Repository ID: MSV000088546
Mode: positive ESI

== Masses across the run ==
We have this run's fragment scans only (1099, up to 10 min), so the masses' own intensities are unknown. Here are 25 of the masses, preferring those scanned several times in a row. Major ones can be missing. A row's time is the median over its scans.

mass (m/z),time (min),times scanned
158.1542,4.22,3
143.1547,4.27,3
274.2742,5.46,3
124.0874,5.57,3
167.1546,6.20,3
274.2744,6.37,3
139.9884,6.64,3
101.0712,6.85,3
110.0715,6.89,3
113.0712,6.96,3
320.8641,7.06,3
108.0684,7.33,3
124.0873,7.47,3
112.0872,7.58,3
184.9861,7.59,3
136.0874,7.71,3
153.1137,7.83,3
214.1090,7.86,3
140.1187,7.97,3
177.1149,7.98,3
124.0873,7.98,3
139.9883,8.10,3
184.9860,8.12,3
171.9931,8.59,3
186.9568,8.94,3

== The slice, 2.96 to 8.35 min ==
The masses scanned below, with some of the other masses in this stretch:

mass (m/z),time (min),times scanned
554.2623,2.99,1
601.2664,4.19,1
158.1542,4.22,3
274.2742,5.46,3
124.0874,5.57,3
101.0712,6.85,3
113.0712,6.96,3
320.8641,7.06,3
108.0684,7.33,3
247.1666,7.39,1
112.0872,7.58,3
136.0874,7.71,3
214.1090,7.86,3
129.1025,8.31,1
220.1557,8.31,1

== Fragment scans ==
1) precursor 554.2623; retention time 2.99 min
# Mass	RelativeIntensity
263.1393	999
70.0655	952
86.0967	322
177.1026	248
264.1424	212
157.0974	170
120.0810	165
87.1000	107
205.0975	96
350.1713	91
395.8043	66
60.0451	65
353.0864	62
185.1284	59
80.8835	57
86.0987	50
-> [M+H]+ of C28H35N5O7; probably NCC(=O)NC(Cc1ccccc1)C(=O)NC(CO)C(=O)N1CCCC1C(=O)NC(Cc1ccccc1)C(=O)O or a near isomer. Estimated probability 0.73. Likely class: Polypeptides.
Fragment ions: 60.0451: C2H6NO+ | 70.0655: C4H8N+ | 86.0967: C5H12N+ | 120.0810: C8H10N+ | 157.0974: C7H13N2O2+ | 177.1026: C10H13N2O+ | 185.1284: C9H17N2O2+ | 205.0975: C11H13N2O2+ | 263.1393: C14H19N2O3+ | 350.1713: C17H24N3O5+

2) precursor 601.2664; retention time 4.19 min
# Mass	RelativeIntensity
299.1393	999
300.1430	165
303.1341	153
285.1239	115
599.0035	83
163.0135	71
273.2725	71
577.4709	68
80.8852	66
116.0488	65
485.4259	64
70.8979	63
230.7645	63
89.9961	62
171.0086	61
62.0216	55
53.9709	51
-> Ion C33H37N4O7+, likely [M+H]+ of C33H36N4O7; structure open. A better scan would help confirm this. Estimated probability 0.88.
Candidates for C33H36N4O7 [M+H]+, with the chance of each: C=CC1=C(C)C(=Cc2[nH]c(Cc3[nH]c(C=C4NC(=O)C(C)=C4C=C)c(C)c3CCC(=O)O)c(CCC(=O)O)c2C)[NH+]([O-])C1=O: 4% | C=CC1=C(C)C(=Cc2[nH]c(Cc3[nH]c(C4OC45NC(=O)C(C)=C5C=C)c(C)c3CCC(=O)O)c(CCC(=O)O)c2C)NC1=O: 3% | C=CC1=C(C)C(=Cc2[nH]c(Cc3[nH]c(C=C4NC(=O)C(C)=C4C4CO4)c(C)c3CCC(=O)O)c(CCC(=O)O)c2C)NC1=O (in silico): 3% | something else: 90%
Fragment ions: 116.0488: C8H6N+ | 285.1239: C16H17N2O3+ | 299.1393: C17H19N2O3+ | 303.1341: C16H19N2O4+

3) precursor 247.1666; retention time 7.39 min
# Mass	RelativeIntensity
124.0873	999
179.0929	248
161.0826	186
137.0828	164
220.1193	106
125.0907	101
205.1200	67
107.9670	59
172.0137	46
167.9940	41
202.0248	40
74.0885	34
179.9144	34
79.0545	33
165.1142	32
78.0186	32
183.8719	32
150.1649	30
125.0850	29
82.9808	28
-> Tentative composition C12H19N6+. A better scan would help confirm this. Estimated probability 0.87.
Fragment ions: 124.0873: C6H10N3+ | 137.0828: C6H9N4+ | 161.0826: C8H9N4+ loss of C4H10N2 | 205.1200: C9H13N6+ loss of C3H6

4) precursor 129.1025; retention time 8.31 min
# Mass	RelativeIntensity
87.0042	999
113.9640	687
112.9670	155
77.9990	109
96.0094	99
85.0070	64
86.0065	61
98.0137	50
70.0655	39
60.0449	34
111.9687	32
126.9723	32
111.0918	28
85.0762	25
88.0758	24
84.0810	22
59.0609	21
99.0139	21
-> Tentative composition C6H13N2O+. This ion alone may not settle the call. Much of the strong signal is not assigned to this ion.

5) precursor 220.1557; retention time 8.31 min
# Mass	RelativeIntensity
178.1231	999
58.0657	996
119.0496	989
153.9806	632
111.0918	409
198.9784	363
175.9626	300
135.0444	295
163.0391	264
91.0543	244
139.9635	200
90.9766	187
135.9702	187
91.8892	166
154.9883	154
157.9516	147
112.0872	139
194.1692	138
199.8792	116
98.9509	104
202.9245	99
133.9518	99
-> Tentative composition C11H18N5+. This ion alone may not settle the call. Much of the strong signal is not assigned to this ion.

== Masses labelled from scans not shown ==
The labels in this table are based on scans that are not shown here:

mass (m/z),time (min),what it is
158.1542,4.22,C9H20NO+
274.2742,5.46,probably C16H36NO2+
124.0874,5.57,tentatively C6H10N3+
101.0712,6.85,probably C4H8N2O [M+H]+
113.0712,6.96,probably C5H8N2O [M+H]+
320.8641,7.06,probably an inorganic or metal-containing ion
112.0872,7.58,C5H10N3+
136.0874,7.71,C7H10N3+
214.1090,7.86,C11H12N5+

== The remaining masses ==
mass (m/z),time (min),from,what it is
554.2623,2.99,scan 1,"likely NCC(=O)NC(Cc1ccccc1)C(=O)NC(CO)C(=O)N1CCCC1C(=O)NC(Cc1ccccc1)C(=O)O or an isomer, C28H35N5O7 [M+H]+"
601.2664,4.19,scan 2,probably C33H36N4O7 [M+H]+
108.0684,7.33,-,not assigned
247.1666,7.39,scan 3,tentatively C12H19N6+
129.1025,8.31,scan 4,tentatively C6H13N2O+ (the spectrum may be mixed)
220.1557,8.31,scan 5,tentatively C11H18N5+ (the spectrum may be mixed)